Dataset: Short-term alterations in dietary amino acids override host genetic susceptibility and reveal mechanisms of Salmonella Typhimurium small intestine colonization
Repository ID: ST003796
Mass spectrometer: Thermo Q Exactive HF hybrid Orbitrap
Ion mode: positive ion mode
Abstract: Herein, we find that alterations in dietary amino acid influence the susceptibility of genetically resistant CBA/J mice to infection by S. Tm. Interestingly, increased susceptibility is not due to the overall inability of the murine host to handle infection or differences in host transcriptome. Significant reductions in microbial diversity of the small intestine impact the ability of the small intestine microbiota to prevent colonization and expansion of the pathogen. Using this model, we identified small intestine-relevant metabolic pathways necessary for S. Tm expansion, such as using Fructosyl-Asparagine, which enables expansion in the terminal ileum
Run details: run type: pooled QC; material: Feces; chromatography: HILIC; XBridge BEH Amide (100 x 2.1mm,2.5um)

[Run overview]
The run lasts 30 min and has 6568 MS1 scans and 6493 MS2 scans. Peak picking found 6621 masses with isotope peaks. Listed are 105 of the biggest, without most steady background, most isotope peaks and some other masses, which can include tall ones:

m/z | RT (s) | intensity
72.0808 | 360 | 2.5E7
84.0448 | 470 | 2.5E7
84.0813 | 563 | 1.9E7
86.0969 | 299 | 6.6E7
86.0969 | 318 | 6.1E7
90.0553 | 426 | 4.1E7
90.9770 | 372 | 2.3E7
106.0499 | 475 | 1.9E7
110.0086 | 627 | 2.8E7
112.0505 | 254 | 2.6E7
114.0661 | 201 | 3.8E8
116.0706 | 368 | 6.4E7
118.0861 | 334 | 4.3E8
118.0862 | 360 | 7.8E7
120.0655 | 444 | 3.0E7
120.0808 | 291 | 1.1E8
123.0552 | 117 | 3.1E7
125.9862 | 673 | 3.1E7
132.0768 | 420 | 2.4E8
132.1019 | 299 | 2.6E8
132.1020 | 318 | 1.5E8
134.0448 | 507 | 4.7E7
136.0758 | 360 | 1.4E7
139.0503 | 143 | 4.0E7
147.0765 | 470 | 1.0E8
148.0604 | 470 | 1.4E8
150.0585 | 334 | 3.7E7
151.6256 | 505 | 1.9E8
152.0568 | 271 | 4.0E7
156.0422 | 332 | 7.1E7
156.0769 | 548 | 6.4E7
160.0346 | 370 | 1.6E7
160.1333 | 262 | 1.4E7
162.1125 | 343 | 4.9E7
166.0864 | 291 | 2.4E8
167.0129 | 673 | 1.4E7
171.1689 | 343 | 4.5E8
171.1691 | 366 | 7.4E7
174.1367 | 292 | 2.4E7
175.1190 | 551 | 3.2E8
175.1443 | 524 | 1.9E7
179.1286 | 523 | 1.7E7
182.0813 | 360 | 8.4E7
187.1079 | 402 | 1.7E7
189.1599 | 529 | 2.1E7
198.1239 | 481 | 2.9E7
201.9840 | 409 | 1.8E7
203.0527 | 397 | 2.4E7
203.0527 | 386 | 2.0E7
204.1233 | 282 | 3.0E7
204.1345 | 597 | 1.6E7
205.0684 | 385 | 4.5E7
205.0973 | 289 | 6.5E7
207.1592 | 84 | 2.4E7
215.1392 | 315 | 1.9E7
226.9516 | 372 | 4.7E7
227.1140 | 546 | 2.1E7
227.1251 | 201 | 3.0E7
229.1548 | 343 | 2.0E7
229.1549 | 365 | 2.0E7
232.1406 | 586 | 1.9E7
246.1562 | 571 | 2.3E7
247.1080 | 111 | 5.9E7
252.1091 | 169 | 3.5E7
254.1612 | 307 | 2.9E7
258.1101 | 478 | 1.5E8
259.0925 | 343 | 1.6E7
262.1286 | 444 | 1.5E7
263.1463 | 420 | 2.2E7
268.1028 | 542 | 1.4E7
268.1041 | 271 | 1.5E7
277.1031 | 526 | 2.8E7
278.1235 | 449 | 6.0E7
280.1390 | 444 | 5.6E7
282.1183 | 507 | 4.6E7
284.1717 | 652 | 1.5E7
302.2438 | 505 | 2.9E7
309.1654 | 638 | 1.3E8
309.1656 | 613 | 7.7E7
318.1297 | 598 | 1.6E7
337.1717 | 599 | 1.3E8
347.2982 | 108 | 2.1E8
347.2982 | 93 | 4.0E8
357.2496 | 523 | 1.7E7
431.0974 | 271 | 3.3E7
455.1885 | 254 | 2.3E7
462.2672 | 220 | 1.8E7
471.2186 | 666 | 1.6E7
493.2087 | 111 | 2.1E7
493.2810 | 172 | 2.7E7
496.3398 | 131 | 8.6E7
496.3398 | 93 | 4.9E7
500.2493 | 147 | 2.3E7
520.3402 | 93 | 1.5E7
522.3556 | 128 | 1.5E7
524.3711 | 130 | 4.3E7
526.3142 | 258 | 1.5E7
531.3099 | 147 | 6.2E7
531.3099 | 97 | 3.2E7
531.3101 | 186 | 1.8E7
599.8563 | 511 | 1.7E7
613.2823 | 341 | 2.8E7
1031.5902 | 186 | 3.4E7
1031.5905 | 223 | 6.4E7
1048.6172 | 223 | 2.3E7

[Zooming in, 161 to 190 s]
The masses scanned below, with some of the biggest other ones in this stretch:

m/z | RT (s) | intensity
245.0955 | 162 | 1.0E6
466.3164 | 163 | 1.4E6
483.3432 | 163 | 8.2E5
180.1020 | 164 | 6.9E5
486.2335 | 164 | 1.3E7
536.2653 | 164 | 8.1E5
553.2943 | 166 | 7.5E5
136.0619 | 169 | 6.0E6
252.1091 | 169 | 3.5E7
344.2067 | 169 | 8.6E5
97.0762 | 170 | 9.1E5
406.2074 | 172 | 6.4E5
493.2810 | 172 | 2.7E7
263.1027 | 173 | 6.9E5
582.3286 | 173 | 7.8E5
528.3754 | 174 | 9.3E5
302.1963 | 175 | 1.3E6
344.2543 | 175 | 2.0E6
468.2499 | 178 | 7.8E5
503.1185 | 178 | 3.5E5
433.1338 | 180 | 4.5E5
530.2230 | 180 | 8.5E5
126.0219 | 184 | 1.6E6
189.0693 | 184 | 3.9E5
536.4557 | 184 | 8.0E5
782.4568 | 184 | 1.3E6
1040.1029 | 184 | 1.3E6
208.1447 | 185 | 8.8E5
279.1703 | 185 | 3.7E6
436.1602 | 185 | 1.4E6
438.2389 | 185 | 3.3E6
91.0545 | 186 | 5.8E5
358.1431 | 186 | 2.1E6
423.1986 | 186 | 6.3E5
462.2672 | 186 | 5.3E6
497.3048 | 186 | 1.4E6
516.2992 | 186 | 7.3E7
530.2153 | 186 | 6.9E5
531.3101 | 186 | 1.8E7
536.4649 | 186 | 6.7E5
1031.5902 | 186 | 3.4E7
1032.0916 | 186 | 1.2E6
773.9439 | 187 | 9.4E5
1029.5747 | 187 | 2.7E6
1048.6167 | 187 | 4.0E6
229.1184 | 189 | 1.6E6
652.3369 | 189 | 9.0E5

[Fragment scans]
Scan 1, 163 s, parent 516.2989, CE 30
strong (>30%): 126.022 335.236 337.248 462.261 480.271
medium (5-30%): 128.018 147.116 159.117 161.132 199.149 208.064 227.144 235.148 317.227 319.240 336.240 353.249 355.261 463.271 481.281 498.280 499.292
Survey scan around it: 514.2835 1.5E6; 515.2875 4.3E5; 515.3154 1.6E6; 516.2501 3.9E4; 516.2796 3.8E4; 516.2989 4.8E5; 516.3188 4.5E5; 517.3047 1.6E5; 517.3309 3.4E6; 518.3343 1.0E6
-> [M+H]+ of C26H45NO7S; best candidate, uncertain: taurohyocholic acid, CC(CCC(=O)NCCS(=O)(=O)O)C1CCC2C3C(O)C(O)C4CC(O)CCC4(C)C3CCC12C. The spectrum may be mixed.

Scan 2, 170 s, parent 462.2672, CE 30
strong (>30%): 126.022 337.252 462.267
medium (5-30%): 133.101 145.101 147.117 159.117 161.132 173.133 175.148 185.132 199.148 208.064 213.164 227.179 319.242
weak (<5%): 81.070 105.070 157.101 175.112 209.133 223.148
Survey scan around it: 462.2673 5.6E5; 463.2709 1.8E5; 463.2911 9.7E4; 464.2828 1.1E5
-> Level 3: related to the [M+H-2H2O]+ ion of taurohyocholic acid, CC(CCC(=O)NCCS(=O)(=O)O)C1CCC2C3C(O)C(O)C4CC(O)CCC4(C)C3CCC12C, with -H2O (-18.0106 Da). That gives C26H40NO4S+. The link is tentative.
Fragment ions: 462.267 = C26H40NO4S+ (precursor); 337.252 = C24H33O+; 319.242 = C24H31+; 227.179 = C17H23+; 223.148 = C17H19+; 213.164 = C16H21+; 209.133 = C16H17+; 208.064 = C7H14NO4S+; 199.148 = C15H19+; 185.132 = C14H17+; 175.148 = C13H19+; 175.112 = C12H15O+; 173.133 = C13H17+; 161.132 = C12H17+; 159.117 = C12H15+; 157.101 = C12H13+; 147.117 = C11H15+; 145.101 = C11H13+; 133.101 = C10H13+; 126.022 = C2H8NO3S+; 105.070 = C8H9+; 81.070 = C6H9+

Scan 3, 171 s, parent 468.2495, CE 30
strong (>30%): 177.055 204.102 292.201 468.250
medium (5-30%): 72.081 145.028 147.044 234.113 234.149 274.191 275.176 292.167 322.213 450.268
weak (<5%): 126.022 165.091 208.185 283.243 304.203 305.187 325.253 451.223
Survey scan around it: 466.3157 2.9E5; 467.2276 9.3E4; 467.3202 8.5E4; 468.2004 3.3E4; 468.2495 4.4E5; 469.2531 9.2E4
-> Tentatively COc1cc(C=CC(=O)NCCCCNCCCNC(=O)C=Cc2ccc(O)cc2)ccc1O or a related isomer (C26H33N3O5, [M+H]+). Estimated probability 0.52.
Chance of each structure for C26H33N3O5 [M+H]+: 0.04 COc1cc(C=CC(=O)NCCCCNCCCNC(=O)C=Cc2ccc(O)cc2)ccc1O; 0.04 COc1cc(C=CC(=O)NCCCN(CCCCN)C(=O)C=Cc2ccc(O)cc2)ccc1O; 0.03 COc1cc(C=CC(=O)NCCCNCCCCNC(=O)C=Cc2ccc(O)cc2)ccc1O; 0.03 COc1cc(C=CC(=O)N(CCCCN)CCCNC(=O)C=Cc2ccc(O)cc2)ccc1O; 0.86 something else
Fragment ions: 468.250 = C26H34N3O5+ (precursor); 451.223 = C26H31N2O5+; 325.253 = C23H33O+; 322.213 = C17H28N3O3+; 305.187 = C17H25N2O3+; 304.203 = C17H26N3O2+; 292.201 = C16H26N3O2+; 283.243 = C21H31+; 275.176 = C16H23N2O2+; 274.191 = C16H24N3O+; 234.149 = C14H20NO2+; 234.113 = C13H16NO3+; 204.102 = C12H14NO2+; 177.055 = C10H9O3+; 165.091 = C10H13O2+; 147.044 = C9H7O2+; 145.028 = C9H5O2+; 72.081 = C4H10N+

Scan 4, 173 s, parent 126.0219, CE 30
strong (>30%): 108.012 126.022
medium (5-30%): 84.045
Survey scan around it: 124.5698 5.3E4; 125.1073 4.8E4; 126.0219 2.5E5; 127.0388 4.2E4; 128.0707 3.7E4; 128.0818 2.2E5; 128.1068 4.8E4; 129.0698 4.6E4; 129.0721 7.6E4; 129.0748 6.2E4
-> Appears at about the same time as scan 2, which has this ion among its fragments, so it may be a piece formed before the scan. Without that clue: Composition C2H8NO3S+; not identified further. Estimated probability 0.93. Likely class: Organic sulfonic acids and derivatives. Possibly formed in the source.
Fragment ions: 126.022 = C2H8NO3S+ (precursor); 108.012 = C2H6NO2S+

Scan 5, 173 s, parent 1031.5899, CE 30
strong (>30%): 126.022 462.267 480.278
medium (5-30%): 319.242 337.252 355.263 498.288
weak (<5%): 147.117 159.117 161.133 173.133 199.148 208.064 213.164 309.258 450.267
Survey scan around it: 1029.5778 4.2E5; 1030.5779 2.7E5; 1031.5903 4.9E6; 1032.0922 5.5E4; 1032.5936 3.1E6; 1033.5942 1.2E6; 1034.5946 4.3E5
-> Comes out with scan 1, and the two masses fit one molecule, C26H45NO7S, as [M+H]+ there and [2M+H]+ here. The ion is then C52H91N2O14S2+.
Fragment ions: 498.288 = C26H44NO6S+; 480.278 = C26H42NO5S+; 462.267 = C26H40NO4S+; 355.263 = C24H35O2+; 161.133 = C12H17+; 159.117 = C12H15+; 126.022 = C2H8NO3S+

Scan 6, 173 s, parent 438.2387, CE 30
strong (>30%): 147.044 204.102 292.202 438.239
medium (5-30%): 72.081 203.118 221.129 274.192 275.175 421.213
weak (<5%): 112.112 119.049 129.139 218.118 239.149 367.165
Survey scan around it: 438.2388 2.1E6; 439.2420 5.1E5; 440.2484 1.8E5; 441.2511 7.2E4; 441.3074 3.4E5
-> Composition C25H32N3O4+; not identified further. Estimated probability 1.00.
Fragment ions: 438.239 = C25H32N3O4+ (precursor); 421.213 = C25H29N2O4+; 292.202 = C16H26N3O2+; 275.175 = C16H23N2O2+; 274.192 = C16H24N3O+; 221.129 = C12H17N2O2+; 218.118 = C13H16NO2+; 204.102 = C12H14NO2+; 203.118 = C12H15N2O+; 147.044 = C9H7O2+; 72.081 = C4H10N+

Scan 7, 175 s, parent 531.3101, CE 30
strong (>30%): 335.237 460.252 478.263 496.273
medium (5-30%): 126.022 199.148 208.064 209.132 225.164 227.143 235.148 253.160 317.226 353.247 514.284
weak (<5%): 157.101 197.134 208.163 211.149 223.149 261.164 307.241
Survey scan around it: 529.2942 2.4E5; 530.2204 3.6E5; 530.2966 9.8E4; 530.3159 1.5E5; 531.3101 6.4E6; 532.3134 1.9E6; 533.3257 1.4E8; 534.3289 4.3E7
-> Level 3: related to the [M+NH4]+ ion of a known compound, CC(CCC(=O)O)C1CCC2C3C(O)CC4CC(NCCS(=O)(=O)O)CCC4(C)C3CC(O)C12C, with -H2 (-2.0157 Da). That gives C26H43NO7S ([M+NH4]+). The formula is firmer than the structure.
Fragment ions: 514.284 = C26H44NO7S+; 496.273 = C26H42NO6S+; 478.263 = C26H40NO5S+; 460.252 = C26H38NO4S+; 307.241 = C15H35N2O2S+; 253.160 = C18H21O+; 227.143 = C16H19O+; 225.164 = C17H21+; 223.149 = C17H19+; 211.149 = C16H19+; 199.148 = C15H19+; 157.101 = C12H13+; 126.022 = C2H8NO3S+

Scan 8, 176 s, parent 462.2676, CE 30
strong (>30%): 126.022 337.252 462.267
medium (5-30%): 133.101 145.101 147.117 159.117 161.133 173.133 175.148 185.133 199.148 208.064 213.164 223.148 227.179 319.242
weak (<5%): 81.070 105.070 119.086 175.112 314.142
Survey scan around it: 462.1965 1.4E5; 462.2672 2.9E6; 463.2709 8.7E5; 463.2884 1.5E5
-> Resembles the [M+H-2H2O]+ spectrum of taurohyocholic acid (CC(CCC(=O)NCCS(=O)(=O)O)C1CCC2C3C(O)C(O)C4CC(O)CCC4(C)C3CCC12C, m/z 480.2778); the precursor differs by -H2O. That gives C26H40NO4S+. The formula is firmer than the structure.
Fragment ions: 462.267 = C26H40NO4S+ (precursor); 337.252 = C24H33O+; 319.242 = C24H31+; 314.142 = C15H24NO4S+; 227.179 = C17H23+; 223.148 = C17H19+; 213.164 = C16H21+; 208.064 = C7H14NO4S+; 199.148 = C15H19+; 185.133 = C14H17+; 175.148 = C13H19+; 175.112 = C12H15O+; 173.133 = C13H17+; 161.133 = C12H17+; 159.117 = C12H15+; 147.117 = C11H15+; 145.101 = C11H13+; 133.101 = C10H13+; 126.022 = C2H8NO3S+; 119.086 = C9H11+; 105.070 = C8H9+

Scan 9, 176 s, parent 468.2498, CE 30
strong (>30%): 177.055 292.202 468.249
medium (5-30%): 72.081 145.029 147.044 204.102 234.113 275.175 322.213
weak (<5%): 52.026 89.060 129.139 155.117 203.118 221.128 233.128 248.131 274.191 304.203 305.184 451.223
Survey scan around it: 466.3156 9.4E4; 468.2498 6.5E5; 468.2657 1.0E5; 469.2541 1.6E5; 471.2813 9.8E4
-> Tentatively COc1cc(C=CC(=O)N(CCCCN)CCCNC(=O)C=Cc2ccc(O)cc2)ccc1O or a related isomer (C26H33N3O5, [M+H]+). Estimated probability 0.53.
Chance of each structure for C26H33N3O5 [M+H]+: 0.24 COc1cc(C=CC(=O)N(CCCCN)CCCNC(=O)C=Cc2ccc(O)cc2)ccc1O; 0.08 COc1cc(C=CC(=O)NCCCCNCCCNC(=O)C=Cc2ccc(O)cc2)ccc1O; 0.03 COc1cc(C=CC(=O)NCCCCN(CCCN)C(=O)C=Cc2ccc(O)cc2)ccc1O; 0.65 something else
Fragment ions: 468.249 = C26H34N3O5+ (precursor); 451.223 = C26H31N2O5+; 322.213 = C17H28N3O3+; 292.202 = C16H26N3O2+; 275.175 = C16H23N2O2+; 274.191 = C16H24N3O+; 234.113 = C13H16NO3+; 233.128 = C13H17N2O2+; 204.102 = C12H14NO2+; 177.055 = C10H9O3+; 147.044 = C9H7O2+; 145.029 = C9H5O2+; 72.081 = C4H10N+

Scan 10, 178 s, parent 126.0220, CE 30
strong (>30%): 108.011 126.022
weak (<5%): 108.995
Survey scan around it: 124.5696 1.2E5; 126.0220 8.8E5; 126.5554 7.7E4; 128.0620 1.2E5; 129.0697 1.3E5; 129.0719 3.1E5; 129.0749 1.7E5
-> Comes out with scan 7, whose fragments include this mass, so it may be a piece broken off in the ion source. Without that clue: Composition C2H8NO3S+; not identified further. Estimated probability 1.00. Likely class: Organic sulfonic acids and derivatives. Possibly formed in the source.
Fragment ions: 126.022 = C2H8NO3S+ (precursor); 108.011 = C2H6NO2S+

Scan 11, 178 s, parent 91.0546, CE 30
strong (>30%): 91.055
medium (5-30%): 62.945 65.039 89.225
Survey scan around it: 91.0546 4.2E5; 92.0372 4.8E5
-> Composition C7H7+; not identified further. Possibly formed in the source.

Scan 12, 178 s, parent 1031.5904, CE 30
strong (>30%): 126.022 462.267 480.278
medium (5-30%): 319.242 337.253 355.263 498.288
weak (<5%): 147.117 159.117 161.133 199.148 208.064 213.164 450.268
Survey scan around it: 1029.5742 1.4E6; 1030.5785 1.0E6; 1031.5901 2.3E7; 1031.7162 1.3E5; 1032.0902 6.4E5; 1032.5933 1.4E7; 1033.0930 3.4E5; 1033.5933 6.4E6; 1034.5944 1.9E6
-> This mass peaks at the same time as that of scan 1, and the two masses fit one molecule, C26H45NO7S, as [M+H]+ there and [2M+H]+ here. That would make the ion C52H91N2O14S2+.
Fragment ions: 498.288 = C26H44NO6S+; 480.278 = C26H42NO5S+; 462.267 = C26H40NO4S+; 355.263 = C24H35O2+; 159.117 = C12H15+; 126.022 = C2H8NO3S+

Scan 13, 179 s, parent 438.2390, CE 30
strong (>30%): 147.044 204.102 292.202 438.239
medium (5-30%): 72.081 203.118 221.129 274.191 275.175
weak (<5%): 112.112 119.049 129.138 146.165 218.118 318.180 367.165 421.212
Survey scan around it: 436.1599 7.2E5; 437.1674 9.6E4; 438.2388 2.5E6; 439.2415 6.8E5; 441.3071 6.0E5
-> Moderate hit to Dicoumaroyl Spermidine, O=C(C=Cc1ccc(O)cc1)NCCCCNCCCNC(=O)C=Cc1ccc(O)cc1; C25H31N3O4 as [M+H]+. The formula is firmer than the structure. Class: Benzenoids / Benzene and substituted derivatives.
Fragment ions: 438.239 = C25H32N3O4+ (precursor); 421.212 = C25H29N2O4+; 292.202 = C16H26N3O2+; 275.175 = C16H23N2O2+; 274.191 = C16H24N3O+; 221.129 = C12H17N2O2+; 204.102 = C12H14NO2+; 203.118 = C12H15N2O+; 147.044 = C9H7O2+; 146.165 = C7H20N3+; 129.138 = C7H17N2+; 119.049 = C8H7O+; 72.081 = C4H10N+

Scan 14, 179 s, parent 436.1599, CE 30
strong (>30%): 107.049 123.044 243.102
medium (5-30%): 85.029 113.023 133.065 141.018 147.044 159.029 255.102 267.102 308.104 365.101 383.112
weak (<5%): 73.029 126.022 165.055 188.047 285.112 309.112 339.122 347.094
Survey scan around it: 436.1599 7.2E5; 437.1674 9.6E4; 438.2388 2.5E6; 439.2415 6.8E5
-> Likely formula C21H22O9 ([M+NH4]+, ion C21H26NO9+). Estimated probability 0.98. Likely class: Isoflavonoids.
Chance of each structure for C21H22O9 [M+NH4]+: 0.27 Equol 7-O-glucuronide, O=C(O)C1OC(Oc2ccc3c(c2)OCC(c2ccc(O)cc2)C3)C(O)C(O)C1O; 0.09 Equol 4'-O-glucuronide, O=C(O)C1OC(Oc2ccc(C3COc4cc(O)ccc4C3)cc2)C(O)C(O)C1O; 0.64 something else
Fragment ions: 383.112 = C21H19O7+; 365.101 = C21H17O6+; 308.104 = C19H16O4+•; 267.102 = C17H15O3+; 255.102 = C16H15O3+; 243.102 = C15H15O3+; 165.055 = C9H9O3+; 159.029 = C6H7O5+; 147.044 = C9H7O2+; 141.018 = C6H5O4+; 133.065 = C9H9O+; 123.044 = C7H7O2+; 113.023 = C5H5O3+; 107.049 = C7H7O+; 85.029 = C4H5O2+

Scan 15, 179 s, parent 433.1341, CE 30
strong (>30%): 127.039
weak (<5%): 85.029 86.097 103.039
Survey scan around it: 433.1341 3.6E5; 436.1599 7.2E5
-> Likely formula C18H24O12 ([M+H]+, ion C18H25O12+). Estimated probability 0.97. Likely class: Saccharolipids.
Fragment ions: 127.039 = C6H7O3+

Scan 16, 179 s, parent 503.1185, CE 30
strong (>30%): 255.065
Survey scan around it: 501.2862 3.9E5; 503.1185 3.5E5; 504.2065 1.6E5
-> Ion formula probably C24H23O12+. Estimated probability 0.59.
Fragment ions: 255.065 = C15H11O4+

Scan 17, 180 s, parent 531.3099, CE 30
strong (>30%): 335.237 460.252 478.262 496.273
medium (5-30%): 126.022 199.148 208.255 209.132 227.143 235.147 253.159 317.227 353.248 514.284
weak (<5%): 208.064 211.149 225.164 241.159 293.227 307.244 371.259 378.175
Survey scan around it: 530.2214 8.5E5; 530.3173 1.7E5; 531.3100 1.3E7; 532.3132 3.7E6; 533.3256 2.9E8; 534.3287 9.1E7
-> Level 3: related to the [M+NH4]+ ion of a known compound, CC(CCC(=O)O)C1CCC2C3C(O)CC4CC(NCCS(=O)(=O)O)CCC4(C)C3CC(O)C12C, with -H2 (-2.0157 Da). Likely C26H43NO7S, observed as [M+NH4]+. The link is tentative.
Fragment ions: 514.284 = C26H44NO7S+; 496.273 = C26H42NO6S+; 478.262 = C26H40NO5S+; 460.252 = C26H38NO4S+; 227.143 = C16H19O+; 225.164 = C17H21+; 211.149 = C16H19+; 199.148 = C15H19+; 126.022 = C2H8NO3S+

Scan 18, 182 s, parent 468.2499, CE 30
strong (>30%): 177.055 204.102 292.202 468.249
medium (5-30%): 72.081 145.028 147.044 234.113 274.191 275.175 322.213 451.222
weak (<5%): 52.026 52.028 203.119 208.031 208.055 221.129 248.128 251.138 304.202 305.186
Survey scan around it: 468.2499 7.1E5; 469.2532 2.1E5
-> Composition C26H34N3O5+; not identified further. Estimated probability 0.99.
Fragment ions: 468.249 = C26H34N3O5+ (precursor); 322.213 = C17H28N3O3+; 305.186 = C17H25N2O3+; 304.202 = C17H26N3O2+; 292.202 = C16H26N3O2+; 275.175 = C16H23N2O2+; 274.191 = C16H24N3O+; 251.138 = C13H19N2O3+; 248.128 = C14H18NO3+; 234.113 = C13H16NO3+; 221.129 = C12H17N2O2+; 204.102 = C12H14NO2+; 177.055 = C10H9O3+; 147.044 = C9H7O2+; 145.028 = C9H5O2+; 72.081 = C4H10N+

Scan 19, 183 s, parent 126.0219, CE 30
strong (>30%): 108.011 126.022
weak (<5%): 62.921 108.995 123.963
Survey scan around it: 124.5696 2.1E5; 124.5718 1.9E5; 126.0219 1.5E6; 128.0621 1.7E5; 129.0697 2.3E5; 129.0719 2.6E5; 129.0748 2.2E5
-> Comes out with scan 7, which has this ion among its fragments, so it may be a piece broken off in the ion source. From this scan alone: Composition C2H8NO3S+; not identified further. Possibly formed in the source. Estimated probability 1.00.
Fragment ions: 126.022 = C2H8NO3S+ (precursor); 108.995 = C2H5O3S+; 108.011 = C2H6NO2S+

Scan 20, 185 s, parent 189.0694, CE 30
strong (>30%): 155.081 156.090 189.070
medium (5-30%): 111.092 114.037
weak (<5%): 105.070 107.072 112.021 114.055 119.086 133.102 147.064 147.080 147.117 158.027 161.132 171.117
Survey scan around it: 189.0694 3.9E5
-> Ion formula probably C7H13N2O2S+. Estimated probability 0.57.
Fragment ions: 189.070 = C7H13N2O2S+ (precursor); 155.081 = C7H11N2O2+; 114.037 = C5H8NS+; 111.092 = C6H11N2+

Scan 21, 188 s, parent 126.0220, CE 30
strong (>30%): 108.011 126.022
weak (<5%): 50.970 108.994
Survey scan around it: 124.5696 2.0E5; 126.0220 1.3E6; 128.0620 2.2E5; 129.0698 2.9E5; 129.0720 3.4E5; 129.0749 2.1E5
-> This mass peaks at the same time as that of scan 7, which has this ion among its fragments, so it may be a piece broken off in the ion source. From this scan alone: Composition C2H8NO3S+; not identified further. Estimated probability 1.00. Likely class: Organic sulfonic acids and derivatives. Possibly formed in the source.
Fragment ions: 126.022 = C2H8NO3S+ (precursor); 108.011 = C2H6NO2S+

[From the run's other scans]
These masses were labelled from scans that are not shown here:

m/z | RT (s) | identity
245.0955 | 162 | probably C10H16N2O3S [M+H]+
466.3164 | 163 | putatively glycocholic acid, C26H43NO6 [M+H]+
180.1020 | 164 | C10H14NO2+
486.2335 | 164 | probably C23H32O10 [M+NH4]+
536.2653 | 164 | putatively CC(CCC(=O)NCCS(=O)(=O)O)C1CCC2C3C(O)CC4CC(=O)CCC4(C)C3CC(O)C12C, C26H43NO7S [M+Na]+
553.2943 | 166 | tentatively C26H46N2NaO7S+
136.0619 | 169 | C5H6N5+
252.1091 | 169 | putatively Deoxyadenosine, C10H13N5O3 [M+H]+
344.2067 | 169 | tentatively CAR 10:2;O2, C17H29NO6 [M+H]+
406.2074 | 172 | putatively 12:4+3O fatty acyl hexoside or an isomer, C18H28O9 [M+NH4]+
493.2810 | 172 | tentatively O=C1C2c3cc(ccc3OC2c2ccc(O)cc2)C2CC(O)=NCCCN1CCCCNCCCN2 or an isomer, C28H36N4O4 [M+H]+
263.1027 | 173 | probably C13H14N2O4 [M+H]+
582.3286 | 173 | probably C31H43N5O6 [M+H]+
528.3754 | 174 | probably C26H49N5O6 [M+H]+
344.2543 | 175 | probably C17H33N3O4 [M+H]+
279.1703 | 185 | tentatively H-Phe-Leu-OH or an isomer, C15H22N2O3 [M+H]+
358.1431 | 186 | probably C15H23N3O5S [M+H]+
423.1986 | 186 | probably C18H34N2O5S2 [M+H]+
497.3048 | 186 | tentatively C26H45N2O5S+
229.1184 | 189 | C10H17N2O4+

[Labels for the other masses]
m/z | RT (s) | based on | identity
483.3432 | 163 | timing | probably [M+NH4]+ of the molecule that gives 466.3164 (putatively glycocholic acid)
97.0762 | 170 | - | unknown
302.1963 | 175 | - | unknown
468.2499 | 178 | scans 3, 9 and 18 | tentatively COc1cc(C=CC(=O)NCCCCNCCCNC(=O)C=Cc2ccc(O)cc2)ccc1O or an isomer, C26H33N3O5 [M+H]+
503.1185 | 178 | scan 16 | tentatively C24H23O12+
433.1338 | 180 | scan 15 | probably C18H24O12 [M+H]+
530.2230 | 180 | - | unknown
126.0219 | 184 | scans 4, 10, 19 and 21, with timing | C2H8NO3S+, probably an in-source fragment of the molecule that gives 531.3101 (C26H43NO7S)
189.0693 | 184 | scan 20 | tentatively C7H13N2O2S+
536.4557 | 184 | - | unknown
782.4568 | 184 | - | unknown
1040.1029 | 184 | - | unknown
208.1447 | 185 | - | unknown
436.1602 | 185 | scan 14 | probably C21H22O9 [M+NH4]+
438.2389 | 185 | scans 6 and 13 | tentatively Dicoumaroyl Spermidine or an isomer, C25H31N3O4 [M+H]+
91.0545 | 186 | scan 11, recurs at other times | probably C7H7+ (perhaps background, or a peak's tail)
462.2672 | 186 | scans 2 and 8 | C26H40NO4S+
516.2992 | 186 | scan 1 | tentatively taurohyocholic acid, C26H45NO7S [M+H]+ (the spectrum may be mixed)
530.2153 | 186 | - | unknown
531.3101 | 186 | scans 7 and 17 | probably C26H43NO7S [M+NH4]+
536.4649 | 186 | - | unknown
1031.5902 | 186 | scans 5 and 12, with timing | probably [2M+H]+ of the molecule that gives 516.2992 (tentatively taurohyocholic acid)
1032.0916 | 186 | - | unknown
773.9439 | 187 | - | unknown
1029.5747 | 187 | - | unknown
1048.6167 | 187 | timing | probably [2M+NH4]+ of the molecule that gives 516.2992 (tentatively taurohyocholic acid)
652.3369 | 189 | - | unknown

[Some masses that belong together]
- At 163 s, 2 masses probably come from one molecule, putatively glycocholic acid (C26H43NO6): 466.3164 [M+H]+ and 483.3432 [M+NH4]+.
- At 186 s, 3 masses probably come from one molecule, tentatively taurohyocholic acid (C26H45NO7S): 516.2992 [M+H]+, 1031.5902 [2M+H]+ and 1048.6167 [2M+NH4]+.
- At 186 s, 2 masses probably come from one molecule, C26H43NO7S: 531.3101 [M+NH4]+ and 126.0219 fragment.